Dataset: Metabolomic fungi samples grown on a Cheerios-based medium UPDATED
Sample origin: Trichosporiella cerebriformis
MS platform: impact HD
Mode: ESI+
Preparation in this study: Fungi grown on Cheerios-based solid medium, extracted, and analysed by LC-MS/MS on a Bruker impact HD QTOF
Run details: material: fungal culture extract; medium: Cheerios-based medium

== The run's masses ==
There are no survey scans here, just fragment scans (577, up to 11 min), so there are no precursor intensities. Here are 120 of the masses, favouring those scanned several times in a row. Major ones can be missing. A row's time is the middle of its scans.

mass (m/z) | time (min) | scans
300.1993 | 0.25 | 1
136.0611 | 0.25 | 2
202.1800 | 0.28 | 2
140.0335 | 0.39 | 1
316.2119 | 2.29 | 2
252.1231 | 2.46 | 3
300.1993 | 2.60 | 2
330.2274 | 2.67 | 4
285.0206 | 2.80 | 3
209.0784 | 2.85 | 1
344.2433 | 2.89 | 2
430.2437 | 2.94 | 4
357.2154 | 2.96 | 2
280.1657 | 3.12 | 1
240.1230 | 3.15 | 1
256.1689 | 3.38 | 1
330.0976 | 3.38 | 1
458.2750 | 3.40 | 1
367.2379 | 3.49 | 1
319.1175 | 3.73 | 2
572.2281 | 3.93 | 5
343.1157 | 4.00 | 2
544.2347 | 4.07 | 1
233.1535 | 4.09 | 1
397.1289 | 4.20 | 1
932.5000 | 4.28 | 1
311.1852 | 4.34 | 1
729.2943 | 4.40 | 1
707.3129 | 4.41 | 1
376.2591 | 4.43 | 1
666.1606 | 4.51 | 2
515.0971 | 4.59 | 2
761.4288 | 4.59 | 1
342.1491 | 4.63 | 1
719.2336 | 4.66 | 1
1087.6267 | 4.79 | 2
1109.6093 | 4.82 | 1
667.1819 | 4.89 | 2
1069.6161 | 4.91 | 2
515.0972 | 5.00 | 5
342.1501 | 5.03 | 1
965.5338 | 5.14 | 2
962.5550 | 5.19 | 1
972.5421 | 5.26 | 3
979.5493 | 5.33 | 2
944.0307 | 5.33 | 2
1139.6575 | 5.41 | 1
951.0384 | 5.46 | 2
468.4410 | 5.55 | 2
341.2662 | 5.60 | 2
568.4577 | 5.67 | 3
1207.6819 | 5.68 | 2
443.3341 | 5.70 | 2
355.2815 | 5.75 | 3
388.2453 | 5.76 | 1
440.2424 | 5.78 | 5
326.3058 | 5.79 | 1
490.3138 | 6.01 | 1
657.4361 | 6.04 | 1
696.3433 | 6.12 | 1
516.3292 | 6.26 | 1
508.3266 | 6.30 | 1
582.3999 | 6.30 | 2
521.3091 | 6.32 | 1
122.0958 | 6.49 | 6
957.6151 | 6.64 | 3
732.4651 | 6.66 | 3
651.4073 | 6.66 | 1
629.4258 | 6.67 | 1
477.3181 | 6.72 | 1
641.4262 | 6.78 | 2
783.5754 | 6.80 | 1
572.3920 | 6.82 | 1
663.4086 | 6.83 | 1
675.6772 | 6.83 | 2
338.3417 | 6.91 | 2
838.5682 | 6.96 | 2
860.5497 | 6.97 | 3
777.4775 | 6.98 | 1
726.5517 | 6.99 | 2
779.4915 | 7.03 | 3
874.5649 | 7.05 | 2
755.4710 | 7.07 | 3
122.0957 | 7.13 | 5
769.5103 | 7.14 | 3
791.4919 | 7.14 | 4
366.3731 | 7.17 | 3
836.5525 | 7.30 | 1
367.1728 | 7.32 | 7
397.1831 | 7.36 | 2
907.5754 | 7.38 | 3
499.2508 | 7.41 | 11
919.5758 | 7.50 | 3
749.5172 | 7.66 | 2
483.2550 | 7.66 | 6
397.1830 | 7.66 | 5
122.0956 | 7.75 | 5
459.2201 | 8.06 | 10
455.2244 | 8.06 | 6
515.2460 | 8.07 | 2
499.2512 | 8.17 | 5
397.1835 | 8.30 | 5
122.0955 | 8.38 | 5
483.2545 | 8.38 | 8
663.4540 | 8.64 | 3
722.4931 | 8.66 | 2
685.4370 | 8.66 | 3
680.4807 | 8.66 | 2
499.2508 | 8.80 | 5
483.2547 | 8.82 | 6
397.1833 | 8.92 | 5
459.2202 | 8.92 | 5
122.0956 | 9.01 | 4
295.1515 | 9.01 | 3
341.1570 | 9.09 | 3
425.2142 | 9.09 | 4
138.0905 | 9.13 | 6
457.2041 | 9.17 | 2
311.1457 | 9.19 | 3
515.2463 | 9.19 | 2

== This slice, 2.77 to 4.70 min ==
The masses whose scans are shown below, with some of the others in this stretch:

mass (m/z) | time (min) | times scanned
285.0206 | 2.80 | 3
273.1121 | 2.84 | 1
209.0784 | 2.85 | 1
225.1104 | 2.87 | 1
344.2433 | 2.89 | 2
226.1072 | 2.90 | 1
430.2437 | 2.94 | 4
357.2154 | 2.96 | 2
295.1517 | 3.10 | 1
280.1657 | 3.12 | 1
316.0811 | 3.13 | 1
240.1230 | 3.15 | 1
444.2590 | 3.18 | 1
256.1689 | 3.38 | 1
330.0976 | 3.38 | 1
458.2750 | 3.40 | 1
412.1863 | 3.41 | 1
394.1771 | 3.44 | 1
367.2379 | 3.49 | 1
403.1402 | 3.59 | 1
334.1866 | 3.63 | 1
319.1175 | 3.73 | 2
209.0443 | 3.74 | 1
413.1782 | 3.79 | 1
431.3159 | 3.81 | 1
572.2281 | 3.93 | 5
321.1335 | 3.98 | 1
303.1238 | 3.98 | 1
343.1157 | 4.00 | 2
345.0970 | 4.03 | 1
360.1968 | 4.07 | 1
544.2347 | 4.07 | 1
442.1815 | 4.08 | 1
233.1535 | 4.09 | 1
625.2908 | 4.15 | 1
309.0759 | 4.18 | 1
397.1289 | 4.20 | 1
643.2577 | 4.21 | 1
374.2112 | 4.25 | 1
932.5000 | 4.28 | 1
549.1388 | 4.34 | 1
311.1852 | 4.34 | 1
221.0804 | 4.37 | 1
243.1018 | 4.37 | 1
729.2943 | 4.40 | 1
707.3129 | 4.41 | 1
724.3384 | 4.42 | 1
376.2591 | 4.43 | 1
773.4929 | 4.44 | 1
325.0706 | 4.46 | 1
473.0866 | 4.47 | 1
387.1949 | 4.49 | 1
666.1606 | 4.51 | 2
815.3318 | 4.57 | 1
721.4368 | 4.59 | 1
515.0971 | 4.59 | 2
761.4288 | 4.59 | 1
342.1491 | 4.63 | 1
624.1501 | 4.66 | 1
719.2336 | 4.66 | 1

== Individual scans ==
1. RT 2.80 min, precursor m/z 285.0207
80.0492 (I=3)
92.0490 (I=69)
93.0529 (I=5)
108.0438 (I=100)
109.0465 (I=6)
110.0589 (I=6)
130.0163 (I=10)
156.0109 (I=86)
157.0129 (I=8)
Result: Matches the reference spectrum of Sulfachloropyridazine. Formula C10H9ClN4O2S, ion [M+H]+, structure Clc1ccc(NS(=O)(=O)c2ccc(N)cc2)nn1. Belongs to Benzene and substituted derivatives.
Peaks:
- m/z 156.0109 C6H6NO2S+ from *S(=O)(=O)c1ccc(N)cc1
- m/z 130.0163 C4H5ClN3+ from *Nc1ccc(Cl)nn1
- m/z 110.0589 C6H8NO+
- m/z 108.0438 C6H6NO+
- m/z 92.0490 C6H6N+ from *c1ccc(N)cc1
- m/z 80.0492 C5H6N+

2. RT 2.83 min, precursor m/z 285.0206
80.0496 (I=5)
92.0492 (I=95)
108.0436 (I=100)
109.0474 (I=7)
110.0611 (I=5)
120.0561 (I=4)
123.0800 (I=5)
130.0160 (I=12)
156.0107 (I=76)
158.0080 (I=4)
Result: [M+H]+ of Sulfachloropyridazine (C10H9ClN4O2S); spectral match. Nc1ccc(S(=O)(=O)Nc2ccc(Cl)nn2)cc1 No standard was run, so an isomer is possible. Class: Benzene and substituted derivatives.
Peaks:
- m/z 156.0107 C6H6NO2S+ from *S(=O)(=O)c1ccc(N)cc1
- m/z 130.0160 C4H5ClN3+ from *Nc1ccc(Cl)nn1
- m/z 120.0561 C6H6N3+
- m/z 108.0436 C6H6NO+
- m/z 92.0492 C6H6N+ from *c1ccc(N)cc1
- m/z 80.0496 C5H6N+

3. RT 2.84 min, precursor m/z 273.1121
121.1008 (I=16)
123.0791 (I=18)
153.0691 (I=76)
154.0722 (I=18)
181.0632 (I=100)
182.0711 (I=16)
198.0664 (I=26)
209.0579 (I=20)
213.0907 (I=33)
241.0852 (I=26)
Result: Precursor loses CH4O to 241.0852, C2H4O2 to 213.0907. Fragments with one fitting formula: 121.1008 C9H13+.

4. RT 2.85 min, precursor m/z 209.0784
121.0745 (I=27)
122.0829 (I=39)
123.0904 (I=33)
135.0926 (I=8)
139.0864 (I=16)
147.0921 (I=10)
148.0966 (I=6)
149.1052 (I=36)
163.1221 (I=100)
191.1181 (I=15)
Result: Fragments with one fitting formula: 139.0864 C7H11N2O+.

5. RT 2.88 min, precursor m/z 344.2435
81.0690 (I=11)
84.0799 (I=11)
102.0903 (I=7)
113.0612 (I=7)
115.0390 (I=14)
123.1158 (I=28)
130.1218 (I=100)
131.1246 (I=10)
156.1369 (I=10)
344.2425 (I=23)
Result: Tentative composition C18H34NO5+. A better scan would help confirm this.
Peaks:
- m/z 344.2425 C18H34NO5+ (precursor)
- m/z 156.1369 C9H18NO+
- m/z 130.1218 C7H16NO+
- m/z 123.1158 C9H15+
- m/z 115.0390 C5H7O3+
- m/z 102.0903 C5H12NO+
- m/z 84.0799 C5H10N+
- m/z 81.0690 C6H9+

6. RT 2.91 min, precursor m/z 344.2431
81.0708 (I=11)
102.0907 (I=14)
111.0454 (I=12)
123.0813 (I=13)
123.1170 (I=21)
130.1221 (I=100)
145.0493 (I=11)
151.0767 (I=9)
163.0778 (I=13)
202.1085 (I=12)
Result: Tentative composition C18H34NO5+.
Peaks:
- m/z 145.0493 C6H9O4+
- m/z 130.1221 C7H16NO+
- m/z 123.1170 C9H15+
- m/z 102.0907 C5H12NO+

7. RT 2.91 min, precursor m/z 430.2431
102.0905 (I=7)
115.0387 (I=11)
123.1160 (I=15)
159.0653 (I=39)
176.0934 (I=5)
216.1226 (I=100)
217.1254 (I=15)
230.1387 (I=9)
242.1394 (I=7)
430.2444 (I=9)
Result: Likely COC(=O)CCC(=O)OCCN1C(C)(C)CC(OC(=O)CCC(=O)OC)CC1(C)C (C21H35NO8, [M+H]+). Class: Carboxylic acids and derivatives.
Peaks:
- m/z 430.2444 C21H36NO8+ (precursor)
- m/z 230.1387 C11H20NO4+
- m/z 216.1226 C10H18NO4+
- m/z 159.0653 C7H11O4+ from *CCOC(=O)CCC(=O)OC
- m/z 123.1160 C9H15+
- m/z 115.0387 C5H7O3+ from *C(=O)CCC(=O)OC
- m/z 102.0905 C5H12NO+
Chance of each structure for C21H35NO8 [M+H]+:
- COC(=O)CCC(=O)OCCN1C(C)(C)CC(OC(=O)CCC(=O)OC)CC1(C)C (0.78)
- none of these (0.22)

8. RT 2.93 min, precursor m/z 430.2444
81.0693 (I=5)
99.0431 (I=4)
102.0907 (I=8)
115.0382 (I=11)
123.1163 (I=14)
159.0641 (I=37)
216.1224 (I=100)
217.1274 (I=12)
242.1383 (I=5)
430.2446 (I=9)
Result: Likely COC(=O)CCC(=O)OCCN1C(C)(C)CC(OC(=O)CCC(=O)OC)CC1(C)C (C21H35NO8, [M+H]+). Class: Carboxylic acids and derivatives.
Peaks:
- m/z 430.2446 C21H36NO8+ (precursor)
- m/z 242.1383 C12H20NO4+
- m/z 216.1224 C10H18NO4+
- m/z 159.0641 C7H11O4+ from *CCOC(=O)CCC(=O)OC
- m/z 123.1163 C9H15+
- m/z 115.0382 C5H7O3+ from *C(=O)CCC(=O)OC
- m/z 102.0907 C5H12NO+
- m/z 99.0431 C5H7O2+
- m/z 81.0693 C6H9+
Chance of each structure for C21H35NO8 [M+H]+:
- COC(=O)CCC(=O)OCCN1C(C)(C)CC(OC(=O)CCC(=O)OC)CC1(C)C (0.78)
- none of these (0.22)

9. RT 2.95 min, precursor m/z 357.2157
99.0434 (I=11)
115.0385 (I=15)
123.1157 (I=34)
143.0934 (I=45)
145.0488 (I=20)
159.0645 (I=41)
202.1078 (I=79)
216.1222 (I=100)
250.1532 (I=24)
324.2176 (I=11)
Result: Likely magnesium adduct ion: MgC17H34N2O2Cl+.

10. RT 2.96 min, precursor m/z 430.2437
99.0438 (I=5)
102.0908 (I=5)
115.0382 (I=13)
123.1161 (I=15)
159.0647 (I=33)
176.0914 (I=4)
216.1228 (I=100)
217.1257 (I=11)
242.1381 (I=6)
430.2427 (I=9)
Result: Likely COC(=O)CCC(=O)OCCN1C(C)(C)CC(OC(=O)CCC(=O)OC)CC1(C)C (C21H35NO8, [M+H]+). Class: Carboxylic acids and derivatives.
Peaks:
- m/z 430.2427 C21H36NO8+ (precursor)
- m/z 242.1381 C12H20NO4+
- m/z 216.1228 C10H18NO4+
- m/z 159.0647 C7H11O4+ from *CCOC(=O)CCC(=O)OC
- m/z 123.1161 C9H15+
- m/z 115.0382 C5H7O3+ from *C(=O)CCC(=O)OC
- m/z 102.0908 C5H12NO+
- m/z 99.0438 C5H7O2+
Chance of each structure for C21H35NO8 [M+H]+:
- COC(=O)CCC(=O)OCCN1C(C)(C)CC(OC(=O)CCC(=O)OC)CC1(C)C (0.78)
- none of these (0.22)

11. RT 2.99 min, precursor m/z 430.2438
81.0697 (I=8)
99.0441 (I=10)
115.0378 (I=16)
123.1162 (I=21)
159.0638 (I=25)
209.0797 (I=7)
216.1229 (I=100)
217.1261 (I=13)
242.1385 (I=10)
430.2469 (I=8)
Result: Likely COC(=O)CCC(=O)OCCN1C(C)(C)CC(OC(=O)CCC(=O)OC)CC1(C)C (C21H35NO8, [M+H]+).
Peaks:
- m/z 430.2469 C21H36NO8+ (precursor)
- m/z 242.1385 C12H20NO4+
- m/z 216.1229 C10H18NO4+
- m/z 209.0797 C11H13O4+
- m/z 159.0638 C7H11O4+ from *CCOC(=O)CCC(=O)OC
- m/z 123.1162 C9H15+
- m/z 115.0378 C5H7O3+ from *C(=O)CCC(=O)OC
- m/z 99.0441 C5H7O2+
- m/z 81.0697 C6H9+
Chance of each structure for C21H35NO8 [M+H]+:
- COC(=O)CCC(=O)OCCN1C(C)(C)CC(OC(=O)CCC(=O)OC)CC1(C)C (0.76)
- none of these (0.24)

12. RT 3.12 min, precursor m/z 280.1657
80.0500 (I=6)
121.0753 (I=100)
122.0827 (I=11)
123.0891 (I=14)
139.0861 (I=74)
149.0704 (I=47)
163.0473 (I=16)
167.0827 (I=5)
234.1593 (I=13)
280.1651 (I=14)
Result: Likely formula C14H21N3O3 ([M+H]+, ion C14H22N3O3+). Class: Carboxylic acids and derivatives.
Peaks:
- m/z 280.1651 C14H22N3O3+ (precursor)
- m/z 234.1593 C13H20N3O+
- m/z 149.0704 C8H9N2O+
- m/z 139.0861 C7H11N2O+
- m/z 122.0827 C7H10N2+•
- m/z 121.0753 C7H9N2+
- m/z 80.0500 C5H6N+
Chance of each structure for C14H21N3O3 [M+H]+:
- Cc1nc(C)c(C(=O)NC(CC(C)C)C(=O)O)nc1C (0.06)
- CCC(C)C(NC(=O)c1nc(C)c(C)nc1C)C(=O)O (0.04)
- none of these (0.90)

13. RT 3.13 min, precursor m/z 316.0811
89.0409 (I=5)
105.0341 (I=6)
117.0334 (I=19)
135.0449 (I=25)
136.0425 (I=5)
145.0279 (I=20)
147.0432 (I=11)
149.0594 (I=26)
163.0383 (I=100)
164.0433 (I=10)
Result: Composition C16H14NO6+; not identified further. Class: Cinnamic acids and derivatives.
Peaks:
- m/z 163.0383 C9H7O3+
- m/z 149.0594 C9H9O2+
- m/z 147.0432 C9H7O2+
- m/z 145.0279 C9H5O2+
- m/z 117.0334 C8H5O+
- m/z 105.0341 C7H5O+

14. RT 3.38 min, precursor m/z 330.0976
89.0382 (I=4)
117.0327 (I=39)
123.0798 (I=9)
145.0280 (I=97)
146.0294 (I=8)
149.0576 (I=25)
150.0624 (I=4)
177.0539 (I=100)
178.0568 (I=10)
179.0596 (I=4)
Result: Composition C17H16NO6+; not identified further. Class: Cinnamic acids and derivatives.
Peaks:
- m/z 177.0539 C10H9O3+
- m/z 145.0280 C9H5O2+
- m/z 117.0327 C8H5O+

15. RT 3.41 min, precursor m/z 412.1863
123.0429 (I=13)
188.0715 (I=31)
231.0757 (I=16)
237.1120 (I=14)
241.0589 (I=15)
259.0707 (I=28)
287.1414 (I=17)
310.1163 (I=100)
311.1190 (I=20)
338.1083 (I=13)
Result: Likely formula C22H25N3O5 ([M+H]+, ion C22H26N3O5+).

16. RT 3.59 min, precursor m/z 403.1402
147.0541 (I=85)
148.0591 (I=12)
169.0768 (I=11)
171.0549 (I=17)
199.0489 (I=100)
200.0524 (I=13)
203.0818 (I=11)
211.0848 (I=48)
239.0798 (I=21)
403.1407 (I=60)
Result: Likely formula C22H18N4O4 ([M+H]+, ion C22H19N4O4+).
Peaks:
- m/z 403.1407 C22H19N4O4+ (precursor)
- m/z 239.0798 C14H11N2O2+
- m/z 203.0818 C11H11N2O2+
- m/z 199.0489 C11H7N2O2+
- m/z 171.0549 C10H7N2O+
- m/z 147.0541 C8H7N2O+
Chance of each structure for C22H18N4O4 [M+H]+:
- chaetominine, CC1C(=O)N2c3ccccc3C3(O)CC(n4cnc5ccccc5c4=O)C(=O)N1C23 (0.40)
- Tryptoquivaline F, CC1NC2N(C1=O)c1ccccc1C21CC(n2cnc3ccccc3c2=O)C(=O)O1 (0.12)
- none of these (0.48)

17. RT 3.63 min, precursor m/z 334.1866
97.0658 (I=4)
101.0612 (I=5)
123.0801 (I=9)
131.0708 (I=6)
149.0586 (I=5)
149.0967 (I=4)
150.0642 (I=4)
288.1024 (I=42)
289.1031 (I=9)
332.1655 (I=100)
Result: Tentative composition C15H28NO7+. This spectrum alone may not be enough to confirm it. Much of the strong signal is not assigned to this ion.

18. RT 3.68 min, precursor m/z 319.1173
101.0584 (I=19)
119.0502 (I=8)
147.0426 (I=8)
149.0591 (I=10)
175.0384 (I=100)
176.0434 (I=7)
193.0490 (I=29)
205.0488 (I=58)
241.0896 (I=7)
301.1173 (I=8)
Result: Likely formula C17H18O6 ([M+H]+, ion C17H19O6+).
Peaks:
- m/z 205.0488 C11H9O4+
- m/z 193.0490 C10H9O4+
- m/z 175.0384 C10H7O3+
- m/z 149.0591 C9H9O2+
- m/z 147.0426 C9H7O2+
- m/z 101.0584 C5H9O2+
Chance of each structure for C17H18O6 [M+H]+:
- CC(=CCc1c(O)c2c(c(C)c1C=O)COC2=O)CCC(=O)O (0.10)
- none of these (0.90)

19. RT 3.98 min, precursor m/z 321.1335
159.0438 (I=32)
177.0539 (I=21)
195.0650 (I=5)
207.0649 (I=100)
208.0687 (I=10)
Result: [M+H]+, C17H20O6, COc1c(C)c2c(c(O)c1CC=C(C)CCC(=O)O)C(=O)OC2, mycophenolic acid [level 2]. (Organoheterocyclic compounds / Isocoumarans).
Peaks:
- m/z 207.0649 C11H11O4+ from *Cc1c(O)c2c(c(C)c1OC)COC2=O
- m/z 195.0650 C10H11O4+ from *c1c(O)c2c(c(C)c1OC)COC2=O
- m/z 177.0539 C10H9O3+
- m/z 159.0438 C10H7O2+

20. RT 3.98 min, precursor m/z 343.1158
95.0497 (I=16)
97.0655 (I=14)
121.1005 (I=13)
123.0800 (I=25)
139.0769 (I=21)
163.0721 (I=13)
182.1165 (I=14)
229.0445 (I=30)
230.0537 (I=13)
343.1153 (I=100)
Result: Elutes with scan 19, and the two masses fit one molecule, C17H20O6, as [M+H]+ there and [M+Na]+ here. That would make the ion C17H20NaO6+.
Peaks:
- m/z 343.1153 C17H20NaO6+ (precursor)
- m/z 230.0537 C11H11NaO4+•
- m/z 163.0721 C8H12NaO2+
- m/z 121.1005 C9H13+
- m/z 97.0655 C6H9O+
- m/z 95.0497 C6H7O+

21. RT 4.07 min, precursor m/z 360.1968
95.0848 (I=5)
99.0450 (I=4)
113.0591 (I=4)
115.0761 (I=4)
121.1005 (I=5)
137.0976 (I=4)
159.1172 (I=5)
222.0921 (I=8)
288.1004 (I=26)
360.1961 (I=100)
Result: Fragments with one fitting formula: 121.1005 C9H13+, 113.0591 C6H9O2+, 95.0848 C7H11+.

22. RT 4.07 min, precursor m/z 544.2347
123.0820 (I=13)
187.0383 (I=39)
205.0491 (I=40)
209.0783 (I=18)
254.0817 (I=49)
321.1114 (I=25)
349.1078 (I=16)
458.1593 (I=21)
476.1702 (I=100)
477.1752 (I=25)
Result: Precursor loses C5H8 to 476.1702.

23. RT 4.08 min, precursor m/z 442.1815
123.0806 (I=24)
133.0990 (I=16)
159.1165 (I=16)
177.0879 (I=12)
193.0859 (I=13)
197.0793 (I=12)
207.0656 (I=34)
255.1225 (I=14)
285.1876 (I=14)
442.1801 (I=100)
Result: Fragments with one fitting formula: 159.1165 C12H15+.

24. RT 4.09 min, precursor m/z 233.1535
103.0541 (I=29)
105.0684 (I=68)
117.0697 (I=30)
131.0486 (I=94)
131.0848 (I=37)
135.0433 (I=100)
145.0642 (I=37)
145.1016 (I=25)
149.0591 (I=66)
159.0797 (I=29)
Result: Composition C15H21O2+; not identified further.
Peaks:
- m/z 159.0797 C11H11O+
- m/z 149.0591 C9H9O2+
- m/z 145.1016 C11H13+
- m/z 145.0642 C10H9O+
- m/z 135.0433 C8H7O2+
- m/z 131.0848 C10H11+
- m/z 131.0486 C9H7O+
- m/z 117.0697 C9H9+
- m/z 103.0541 C8H7+

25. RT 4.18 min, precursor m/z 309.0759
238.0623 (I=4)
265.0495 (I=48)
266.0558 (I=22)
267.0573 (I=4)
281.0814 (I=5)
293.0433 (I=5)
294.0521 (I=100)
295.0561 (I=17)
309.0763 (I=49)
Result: Composition C18H13O5+; not identified further. Class: Benzopyrans.
Peaks:
- m/z 309.0763 C18H13O5+ (precursor)
- m/z 294.0521 C17H10O5+•
- m/z 293.0433 C17H9O5+
- m/z 265.0495 C16H9O4+

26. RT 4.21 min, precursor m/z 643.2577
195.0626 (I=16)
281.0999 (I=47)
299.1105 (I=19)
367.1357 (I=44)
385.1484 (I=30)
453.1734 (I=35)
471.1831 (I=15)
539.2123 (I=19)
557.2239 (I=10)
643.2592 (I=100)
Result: Unknown.

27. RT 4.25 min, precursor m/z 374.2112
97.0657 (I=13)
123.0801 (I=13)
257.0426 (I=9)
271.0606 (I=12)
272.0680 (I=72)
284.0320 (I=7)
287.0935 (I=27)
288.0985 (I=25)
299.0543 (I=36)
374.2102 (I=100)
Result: Not annotated.

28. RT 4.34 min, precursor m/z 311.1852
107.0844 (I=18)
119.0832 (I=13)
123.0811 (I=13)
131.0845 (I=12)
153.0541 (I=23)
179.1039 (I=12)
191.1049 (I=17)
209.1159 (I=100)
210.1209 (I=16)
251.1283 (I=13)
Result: Composition C17H27O5+; not identified further.
Peaks:
- m/z 209.1159 C12H17O3+
- m/z 153.0541 C8H9O3+
- m/z 131.0845 C10H11+
- m/z 107.0844 C8H11+
Chance of each structure for C17H26O5 [M+H]+:
- Botrydial, CC(=O)OC1CC(C)C(C=O)C2(O)C1C(C)(C)CC2(C)C=O (0.25)
- 10-dehydroxy dihydrobotrydialone, CC(=O)OC1CC(C)C2COC(=O)C3(C)CC(C)(C)C1C23O (0.04)
- none of these (0.71)

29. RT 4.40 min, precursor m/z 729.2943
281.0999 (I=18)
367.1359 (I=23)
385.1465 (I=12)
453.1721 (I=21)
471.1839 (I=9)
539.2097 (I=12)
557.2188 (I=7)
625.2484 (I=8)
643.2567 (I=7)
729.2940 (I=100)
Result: Likely formula C32H50O17 ([M+Na]+, ion C32H50NaO17+). Class: Carboxylic acids and derivatives.
Peaks:
- m/z 729.2940 C32H50NaO17+ (precursor)
- m/z 625.2484 C30H41O14+
- m/z 557.2188 C24H38NaO13+
- m/z 453.1721 C20H30NaO10+
- m/z 385.1465 C16H26NaO9+
- m/z 367.1359 C16H24NaO8+
Chance of each structure for C32H50O17 [M+Na]+:
- CC(O)CC(=O)OC(C)CC(=O)OC(C)CC(=O)OC(C)CC(=O)OC(C)CC(=O)OC(C)CC(=O)OC(C)CC(=O)OC(C)CC(=O)O (in silico) (0.23)
- none of these (0.77)

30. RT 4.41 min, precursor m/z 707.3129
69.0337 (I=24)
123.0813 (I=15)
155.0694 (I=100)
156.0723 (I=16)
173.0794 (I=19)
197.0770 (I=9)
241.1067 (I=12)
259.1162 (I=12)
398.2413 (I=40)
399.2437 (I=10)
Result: Elutes with scan 29, and the two masses fit one molecule, C32H50O17, as [M+Na]+ there and [M+H]+ here. The ion is then C32H51O17+.
Peaks:
- m/z 259.1162 C12H19O6+
- m/z 241.1067 C12H17O5+
- m/z 173.0794 C8H13O4+
- m/z 155.0694 C8H11O3+
- m/z 69.0337 C4H5O+

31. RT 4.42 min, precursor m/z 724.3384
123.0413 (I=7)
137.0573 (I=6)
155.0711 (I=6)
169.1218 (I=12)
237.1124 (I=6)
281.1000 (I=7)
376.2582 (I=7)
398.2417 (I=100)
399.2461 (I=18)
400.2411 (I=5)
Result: Comes out with scan 29, and the two masses fit one molecule, C32H50O17, as [M+Na]+ there and [M+NH4]+ here. So this ion is probably C32H54NO17+.

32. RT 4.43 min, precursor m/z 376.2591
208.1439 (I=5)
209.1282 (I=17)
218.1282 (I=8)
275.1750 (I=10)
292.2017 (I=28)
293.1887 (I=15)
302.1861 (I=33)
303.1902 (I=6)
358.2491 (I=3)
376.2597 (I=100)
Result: Likely CC(C)(C)C(=O)Nc1cc(NC(=O)C(C)(C)C)cc(NC(=O)C(C)(C)C)c1 (C21H33N3O3, [M+H]+). Class: Benzene and substituted derivatives.
Peaks:
- m/z 376.2597 C21H34N3O3+ (precursor)
- m/z 358.2491 C21H32N3O2+
- m/z 302.1861 C17H24N3O2+
- m/z 292.2017 C16H26N3O2+ from *Nc1cc(NC(=O)C(C)(C)C)cc(NC(=O)C(C)(C)C)c1
- m/z 275.1750 C16H23N2O2+ from *c1cc(NC(=O)C(C)(C)C)cc(NC(=O)C(C)(C)C)c1
- m/z 218.1282 C12H16N3O+
- m/z 209.1282 C11H17N2O2+
- m/z 208.1439 C11H18N3O+
Chance of each structure for C21H33N3O3 [M+H]+:
- CC(C)(C)C(=O)Nc1cc(NC(=O)C(C)(C)C)cc(NC(=O)C(C)(C)C)c1 (0.71)
- none of these (0.29)

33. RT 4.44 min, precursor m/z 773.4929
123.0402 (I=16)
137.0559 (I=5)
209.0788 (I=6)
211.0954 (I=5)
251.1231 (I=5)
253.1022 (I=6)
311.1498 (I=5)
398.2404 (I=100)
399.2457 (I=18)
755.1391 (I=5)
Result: Comes out with scan 32, and the two masses fit one molecule, C21H33N3O3, as [M+H]+ there and [2M+Na]+ here. Tentatively CC(C)(C)C(=O)Nc1cc(NC(=O)C(C)(C)C)cc(NC(=O)C(C)(C)C)c1 (C21H33N3O3, [2M+Na]+). Class: Benzene and substituted derivatives. Another ion of the same compound would help confirm this.
Peaks:
- m/z 398.2404 C21H33N3NaO3+
- m/z 251.1231 C9H19N2O6+
- m/z 209.0788 C10H10N4Na+

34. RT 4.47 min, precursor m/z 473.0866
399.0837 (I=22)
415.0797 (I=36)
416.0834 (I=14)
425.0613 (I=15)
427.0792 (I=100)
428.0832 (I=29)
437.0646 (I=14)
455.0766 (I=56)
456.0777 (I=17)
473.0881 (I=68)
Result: Precursor loses 2 H2O to 437.0646, CH2O2 to 427.0792.

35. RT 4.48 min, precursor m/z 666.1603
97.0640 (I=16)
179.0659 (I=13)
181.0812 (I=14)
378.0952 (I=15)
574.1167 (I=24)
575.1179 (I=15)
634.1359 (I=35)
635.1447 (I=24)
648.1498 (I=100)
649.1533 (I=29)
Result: Composition C36H28NO12+; not identified further. Another ion of the same compound would help confirm this.

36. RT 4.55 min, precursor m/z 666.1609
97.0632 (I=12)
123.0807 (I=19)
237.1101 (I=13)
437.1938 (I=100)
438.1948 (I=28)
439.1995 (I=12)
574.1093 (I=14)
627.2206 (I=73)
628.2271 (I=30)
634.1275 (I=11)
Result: Tentative composition C36H28NO12+. Another ion of the same compound would help confirm this.

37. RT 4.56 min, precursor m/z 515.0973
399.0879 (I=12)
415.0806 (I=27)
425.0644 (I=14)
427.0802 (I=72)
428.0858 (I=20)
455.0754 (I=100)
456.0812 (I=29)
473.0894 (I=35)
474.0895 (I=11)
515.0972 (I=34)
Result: Likely formula C28H18O10 ([M+H]+, ion C28H19O10+).
Peaks:
- m/z 515.0972 C28H19O10+ (precursor)
- m/z 455.0754 C26H15O8+
- m/z 427.0802 C25H15O7+
- m/z 425.0644 C25H13O7+
- m/z 415.0806 C24H15O7+
Chance of each structure for C28H18O10 [M+H]+:
- CC(=O)OC1C2C(=O)c3c(C)cc(O)c4c3C1(COC4=O)C1=C2c2c(C)cc(O)c3c(=O)occ(c23)C1=O (in silico) (0.06)
- CC(=O)OC1C2C(=O)c3c(C)cc(O)c4c3C1(COC4=O)c1c2c2c(C)cc(=O)c3coc(O)c(c1=O)c23 (in silico) (0.05)
- none of these (0.89)

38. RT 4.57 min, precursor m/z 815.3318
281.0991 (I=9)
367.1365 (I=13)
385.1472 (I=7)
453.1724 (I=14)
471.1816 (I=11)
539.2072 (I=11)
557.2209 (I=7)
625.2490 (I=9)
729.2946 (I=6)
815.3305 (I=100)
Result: Likely CC(O)CC(=O)OC(C)CC(=O)OC(C)CC(=O)OC(C)CC(=O)OC(C)CC(=O)OC(C)CC(=O)OC(C)CC(=O)OC(C)CC(=O)OC(C)CC(=O)O (C36H56O19, [M+Na]+). Class: Carboxylic acids and derivatives.
Peaks:
- m/z 815.3305 C36H56NaO19+ (precursor)
- m/z 729.2946 C34H49O17+
- m/z 625.2490 C30H41O14+
- m/z 557.2209 C26H37O13+
- m/z 539.2072 C24H36NaO12+
- m/z 471.1816 C20H32NaO11+
- m/z 281.0991 C12H18NaO6+
Chance of each structure for C36H56O19 [M+Na]+:
- CC(O)CC(=O)OC(C)CC(=O)OC(C)CC(=O)OC(C)CC(=O)OC(C)CC(=O)OC(C)CC(=O)OC(C)CC(=O)OC(C)CC(=O)OC(C)CC(=O)O (0.75)
- none of these (0.25)

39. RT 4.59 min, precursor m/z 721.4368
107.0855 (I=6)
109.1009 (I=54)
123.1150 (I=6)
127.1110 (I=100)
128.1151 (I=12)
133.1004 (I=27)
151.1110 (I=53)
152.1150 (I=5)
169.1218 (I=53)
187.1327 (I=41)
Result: Composition C36H65O14+; not identified further. Class: Fatty Acyls.
Peaks:
- m/z 187.1327 C10H19O3+
- m/z 169.1218 C10H17O2+
- m/z 151.1110 C10H15O+
- m/z 133.1004 C10H13+
- m/z 127.1110 C8H15O+
- m/z 109.1009 C8H13+
- m/z 107.0855 C8H11+

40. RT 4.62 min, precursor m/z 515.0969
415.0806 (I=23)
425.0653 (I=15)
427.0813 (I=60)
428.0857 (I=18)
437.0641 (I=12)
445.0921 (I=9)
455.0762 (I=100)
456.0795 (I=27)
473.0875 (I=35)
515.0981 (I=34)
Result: Likely formula C28H18O10 ([M+H]+, ion C28H19O10+).
Peaks:
- m/z 515.0981 C28H19O10+ (precursor)
- m/z 455.0762 C26H15O8+
- m/z 445.0921 C25H17O8+
- m/z 427.0813 C25H15O7+
- m/z 425.0653 C25H13O7+
- m/z 415.0806 C24H15O7+
Chance of each structure for C28H18O10 [M+H]+:
- CC(=O)OC1C2C(=O)c3c(C)cc(O)c4c3C1(COC4=O)C1=C2c2c(C)cc(O)c3c(=O)occ(c23)C1=O (in silico) (0.06)
- CC(=O)OC1C2C(=O)c3c(C)cc(O)c4c3C1(COC4=O)c1c2c2c(C)cc(=O)c3coc(O)c(c1=O)c23 (in silico) (0.05)
- none of these (0.89)

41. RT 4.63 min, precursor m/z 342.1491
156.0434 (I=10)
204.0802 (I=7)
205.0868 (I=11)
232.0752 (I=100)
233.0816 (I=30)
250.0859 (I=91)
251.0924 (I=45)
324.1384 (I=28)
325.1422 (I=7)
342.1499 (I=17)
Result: Likely formula C23H19NO2 ([M+H]+, ion C23H20NO2+).
Peaks:
- m/z 342.1499 C23H20NO2+ (precursor)
- m/z 324.1384 C23H18NO+
- m/z 251.0924 C16H13NO2+•
- m/z 250.0859 C16H12NO2+
- m/z 232.0752 C16H10NO+
- m/z 204.0802 C15H10N+
- m/z 156.0434 C10H6NO+

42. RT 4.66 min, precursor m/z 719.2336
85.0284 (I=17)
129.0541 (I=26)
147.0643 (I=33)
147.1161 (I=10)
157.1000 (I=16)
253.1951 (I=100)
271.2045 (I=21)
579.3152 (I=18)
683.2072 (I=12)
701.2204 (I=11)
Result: Level 4: C28H41BrF2N8O7 | [M+H]+.
Peaks:
- m/z 701.2204 C28H40BrF2N8O6+
- m/z 683.2072 C28H38BrF2N8O5+
- m/z 579.3152 C27H42FN7O6+•
- m/z 147.1161 C11H15+
- m/z 147.0643 C6H11O4+
- m/z 129.0541 C6H9O3+
- m/z 85.0284 C4H5O2+

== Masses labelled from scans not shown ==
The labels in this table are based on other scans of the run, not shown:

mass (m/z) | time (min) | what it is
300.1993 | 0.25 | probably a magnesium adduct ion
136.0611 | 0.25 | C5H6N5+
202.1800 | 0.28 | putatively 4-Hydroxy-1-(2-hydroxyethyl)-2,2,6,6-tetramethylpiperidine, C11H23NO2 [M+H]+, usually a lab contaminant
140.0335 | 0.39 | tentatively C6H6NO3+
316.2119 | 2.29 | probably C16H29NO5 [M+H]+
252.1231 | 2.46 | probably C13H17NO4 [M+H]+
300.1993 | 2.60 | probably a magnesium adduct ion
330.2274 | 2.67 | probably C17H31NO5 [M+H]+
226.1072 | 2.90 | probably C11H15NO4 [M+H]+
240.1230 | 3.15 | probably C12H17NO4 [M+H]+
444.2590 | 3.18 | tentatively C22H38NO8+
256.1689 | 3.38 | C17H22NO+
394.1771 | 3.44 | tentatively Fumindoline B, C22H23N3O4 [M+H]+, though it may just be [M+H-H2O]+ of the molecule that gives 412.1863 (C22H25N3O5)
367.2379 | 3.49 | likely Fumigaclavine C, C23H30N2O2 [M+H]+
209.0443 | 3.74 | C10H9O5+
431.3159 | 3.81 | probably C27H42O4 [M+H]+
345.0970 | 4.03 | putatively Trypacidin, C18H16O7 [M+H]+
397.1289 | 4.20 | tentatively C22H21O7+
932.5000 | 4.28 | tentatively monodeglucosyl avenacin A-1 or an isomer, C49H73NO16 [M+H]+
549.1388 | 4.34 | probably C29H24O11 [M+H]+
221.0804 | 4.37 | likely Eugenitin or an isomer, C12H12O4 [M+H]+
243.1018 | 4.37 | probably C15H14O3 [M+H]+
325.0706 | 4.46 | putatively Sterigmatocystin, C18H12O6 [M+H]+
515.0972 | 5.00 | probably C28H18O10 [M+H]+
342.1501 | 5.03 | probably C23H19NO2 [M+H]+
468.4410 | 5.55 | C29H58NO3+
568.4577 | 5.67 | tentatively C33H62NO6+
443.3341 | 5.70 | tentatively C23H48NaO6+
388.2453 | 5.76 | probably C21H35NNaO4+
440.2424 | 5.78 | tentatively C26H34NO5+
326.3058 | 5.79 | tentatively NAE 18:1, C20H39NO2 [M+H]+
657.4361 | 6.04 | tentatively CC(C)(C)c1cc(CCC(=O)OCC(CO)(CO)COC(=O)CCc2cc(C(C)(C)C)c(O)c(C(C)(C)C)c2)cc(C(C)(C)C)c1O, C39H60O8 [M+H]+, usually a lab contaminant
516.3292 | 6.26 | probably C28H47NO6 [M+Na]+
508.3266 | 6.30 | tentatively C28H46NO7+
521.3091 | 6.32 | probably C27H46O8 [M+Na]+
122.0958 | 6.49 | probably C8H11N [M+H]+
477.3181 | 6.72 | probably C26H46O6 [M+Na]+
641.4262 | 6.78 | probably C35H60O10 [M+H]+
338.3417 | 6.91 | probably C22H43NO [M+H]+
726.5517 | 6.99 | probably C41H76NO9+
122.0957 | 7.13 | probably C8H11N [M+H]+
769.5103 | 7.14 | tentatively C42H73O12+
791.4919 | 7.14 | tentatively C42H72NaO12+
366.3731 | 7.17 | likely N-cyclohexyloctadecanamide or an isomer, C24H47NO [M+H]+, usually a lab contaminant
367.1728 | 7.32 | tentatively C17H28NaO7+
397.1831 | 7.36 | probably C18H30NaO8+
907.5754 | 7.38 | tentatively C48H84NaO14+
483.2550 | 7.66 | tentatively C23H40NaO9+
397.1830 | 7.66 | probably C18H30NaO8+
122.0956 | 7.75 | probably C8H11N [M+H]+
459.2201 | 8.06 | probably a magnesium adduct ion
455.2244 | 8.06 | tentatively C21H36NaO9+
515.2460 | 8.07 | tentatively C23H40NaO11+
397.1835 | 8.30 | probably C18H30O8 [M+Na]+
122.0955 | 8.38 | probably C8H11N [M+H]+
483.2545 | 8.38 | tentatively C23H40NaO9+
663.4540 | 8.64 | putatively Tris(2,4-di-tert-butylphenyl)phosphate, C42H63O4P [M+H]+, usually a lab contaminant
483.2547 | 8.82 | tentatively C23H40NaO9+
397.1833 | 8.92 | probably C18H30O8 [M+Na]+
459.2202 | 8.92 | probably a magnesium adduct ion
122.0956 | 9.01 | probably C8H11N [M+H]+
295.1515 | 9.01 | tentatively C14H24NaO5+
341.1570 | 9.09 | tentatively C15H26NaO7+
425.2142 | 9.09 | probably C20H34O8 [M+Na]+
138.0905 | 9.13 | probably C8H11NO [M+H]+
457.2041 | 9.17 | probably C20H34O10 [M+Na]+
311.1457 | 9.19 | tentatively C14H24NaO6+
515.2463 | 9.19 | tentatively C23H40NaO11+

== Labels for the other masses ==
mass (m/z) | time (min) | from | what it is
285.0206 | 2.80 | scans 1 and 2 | putatively Sulfachloropyridazine, C10H9ClN4O2S [M+H]+, often an added standard
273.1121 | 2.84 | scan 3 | unknown
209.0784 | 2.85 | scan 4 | unknown
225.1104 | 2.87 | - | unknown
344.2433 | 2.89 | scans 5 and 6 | tentatively C18H34NO5+
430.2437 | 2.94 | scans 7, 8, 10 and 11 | likely COC(=O)CCC(=O)OCCN1C(C)(C)CC(OC(=O)CCC(=O)OC)CC1(C)C, C21H35NO8 [M+H]+, usually a lab contaminant
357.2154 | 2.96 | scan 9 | probably a magnesium adduct ion
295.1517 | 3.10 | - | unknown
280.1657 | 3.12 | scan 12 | probably C14H21N3O3 [M+H]+
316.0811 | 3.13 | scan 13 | C16H14NO6+
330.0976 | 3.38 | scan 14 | C17H16NO6+
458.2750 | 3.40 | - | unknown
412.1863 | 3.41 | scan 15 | probably C22H25N3O5 [M+H]+
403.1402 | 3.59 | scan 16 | probably C22H18N4O4 [M+H]+
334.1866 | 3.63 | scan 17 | tentatively C15H28NO7+ (the spectrum may be mixed)
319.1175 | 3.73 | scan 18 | probably C17H18O6 [M+H]+
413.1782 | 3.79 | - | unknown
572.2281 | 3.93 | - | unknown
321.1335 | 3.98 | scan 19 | putatively mycophenolic acid, C17H20O6 [M+H]+
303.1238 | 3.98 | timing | probably [M+H-H2O]+ of the molecule that gives 321.1335 (putatively mycophenolic acid)
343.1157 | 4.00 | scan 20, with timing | probably [M+Na]+ of the molecule that gives 321.1335 (putatively mycophenolic acid)
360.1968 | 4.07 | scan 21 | unknown
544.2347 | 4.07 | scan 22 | unknown
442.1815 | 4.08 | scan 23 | unknown
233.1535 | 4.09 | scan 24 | C15H21O2+
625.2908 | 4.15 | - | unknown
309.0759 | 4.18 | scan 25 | C18H13O5+
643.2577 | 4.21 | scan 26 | unknown
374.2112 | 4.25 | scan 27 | unknown
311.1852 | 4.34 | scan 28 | C17H27O5+
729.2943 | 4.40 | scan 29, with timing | probably [M+Na]+ of the molecule that gives 707.3129 (C32H50O17)
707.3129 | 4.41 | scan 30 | probably C32H50O17 [M+H]+
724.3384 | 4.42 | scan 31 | probably C32H54NO17+
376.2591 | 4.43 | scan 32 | likely CC(C)(C)C(=O)Nc1cc(NC(=O)C(C)(C)C)cc(NC(=O)C(C)(C)C)c1, C21H33N3O3 [M+H]+, usually a lab contaminant
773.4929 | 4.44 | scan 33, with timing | probably [2M+Na]+ of the molecule that gives 376.2591 (C21H33N3O3), usually a lab contaminant
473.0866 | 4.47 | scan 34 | unknown
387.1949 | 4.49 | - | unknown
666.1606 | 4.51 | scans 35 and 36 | probably C36H28NO12+
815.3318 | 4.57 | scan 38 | likely CC(O)CC(=O)OC(C)CC(=O)OC(C)CC(=O)OC(C)CC(=O)OC(C)CC(=O)OC(C)CC(=O)OC(C)CC(=O)OC(C)CC(=O)OC(C)CC(=O)O, C36H56O19 [M+Na]+, usually a lab contaminant
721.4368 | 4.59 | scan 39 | C36H65O14+
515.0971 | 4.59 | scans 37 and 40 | probably C28H18O10 [M+H]+
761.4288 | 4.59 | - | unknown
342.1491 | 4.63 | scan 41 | probably C23H19NO2 [M+H]+
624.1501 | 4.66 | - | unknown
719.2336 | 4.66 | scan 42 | probably C28H41BrF2N8O7 [M+H]+
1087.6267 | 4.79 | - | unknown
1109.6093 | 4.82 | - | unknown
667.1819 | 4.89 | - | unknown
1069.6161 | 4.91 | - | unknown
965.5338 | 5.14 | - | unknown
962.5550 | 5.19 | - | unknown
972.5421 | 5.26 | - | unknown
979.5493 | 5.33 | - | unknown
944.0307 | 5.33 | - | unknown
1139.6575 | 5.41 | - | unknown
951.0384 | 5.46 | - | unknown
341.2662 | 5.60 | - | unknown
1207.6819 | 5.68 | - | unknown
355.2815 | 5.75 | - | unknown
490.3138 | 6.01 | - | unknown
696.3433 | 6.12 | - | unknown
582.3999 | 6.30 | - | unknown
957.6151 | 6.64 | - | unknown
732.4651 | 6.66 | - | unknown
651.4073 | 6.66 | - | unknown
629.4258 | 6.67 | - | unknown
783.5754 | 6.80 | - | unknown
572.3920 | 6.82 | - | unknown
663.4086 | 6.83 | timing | probably [M+Na]+ of the molecule that gives 641.4262 (C35H60O10)
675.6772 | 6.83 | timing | probably [2M+H]+ of the molecule that gives 338.3417 (C22H43NO)
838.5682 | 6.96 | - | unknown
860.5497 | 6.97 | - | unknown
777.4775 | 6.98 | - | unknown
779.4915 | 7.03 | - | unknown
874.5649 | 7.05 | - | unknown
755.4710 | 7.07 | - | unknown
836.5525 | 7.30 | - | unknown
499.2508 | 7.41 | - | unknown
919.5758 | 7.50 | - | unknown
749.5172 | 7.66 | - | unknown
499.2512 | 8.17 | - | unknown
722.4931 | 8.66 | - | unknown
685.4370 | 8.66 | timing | probably [M+Na]+ of the molecule that gives 663.4540 (putatively Tris(2,4-di-tert-butylphenyl)phosphate), usually a lab contaminant
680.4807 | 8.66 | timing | probably [M+NH4]+ of the molecule that gives 663.4540 (putatively Tris(2,4-di-tert-butylphenyl)phosphate), usually a lab contaminant
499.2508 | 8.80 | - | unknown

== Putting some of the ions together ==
- At 3.98 min, 3 masses probably come from one molecule, putatively mycophenolic acid (C17H20O6): 321.1335 [M+H]+, 343.1157 [M+Na]+ and 303.1238 [M+H-H2O]+.
- At 4.41 min, 2 masses probably come from one molecule, C32H50O17: 707.3129 [M+H]+ and 729.2943 [M+Na]+.
- At 4.43 min, 2 masses probably come from one molecule, likely CC(C)(C)C(=O)Nc1cc(NC(=O)C(C)(C)C)cc(NC(=O)C(C)(C)C)c1 (C21H33N3O3), usually a lab contaminant: 376.2591 [M+H]+ and 773.4929 [2M+Na]+.
- At 6.78 min, 2 masses probably come from one molecule, C35H60O10: 641.4262 [M+H]+ and 663.4086 [M+Na]+.
- At 6.91 min, 2 masses probably come from one molecule, C22H43NO: 338.3417 [M+H]+ and 675.6772 [2M+H]+.
- At 8.64 min, 3 masses probably come from one molecule, putatively Tris(2,4-di-tert-butylphenyl)phosphate (C42H63O4P), usually a lab contaminant: 663.4540 [M+H]+, 685.4370 [M+Na]+ and 680.4807 [M+NH4]+.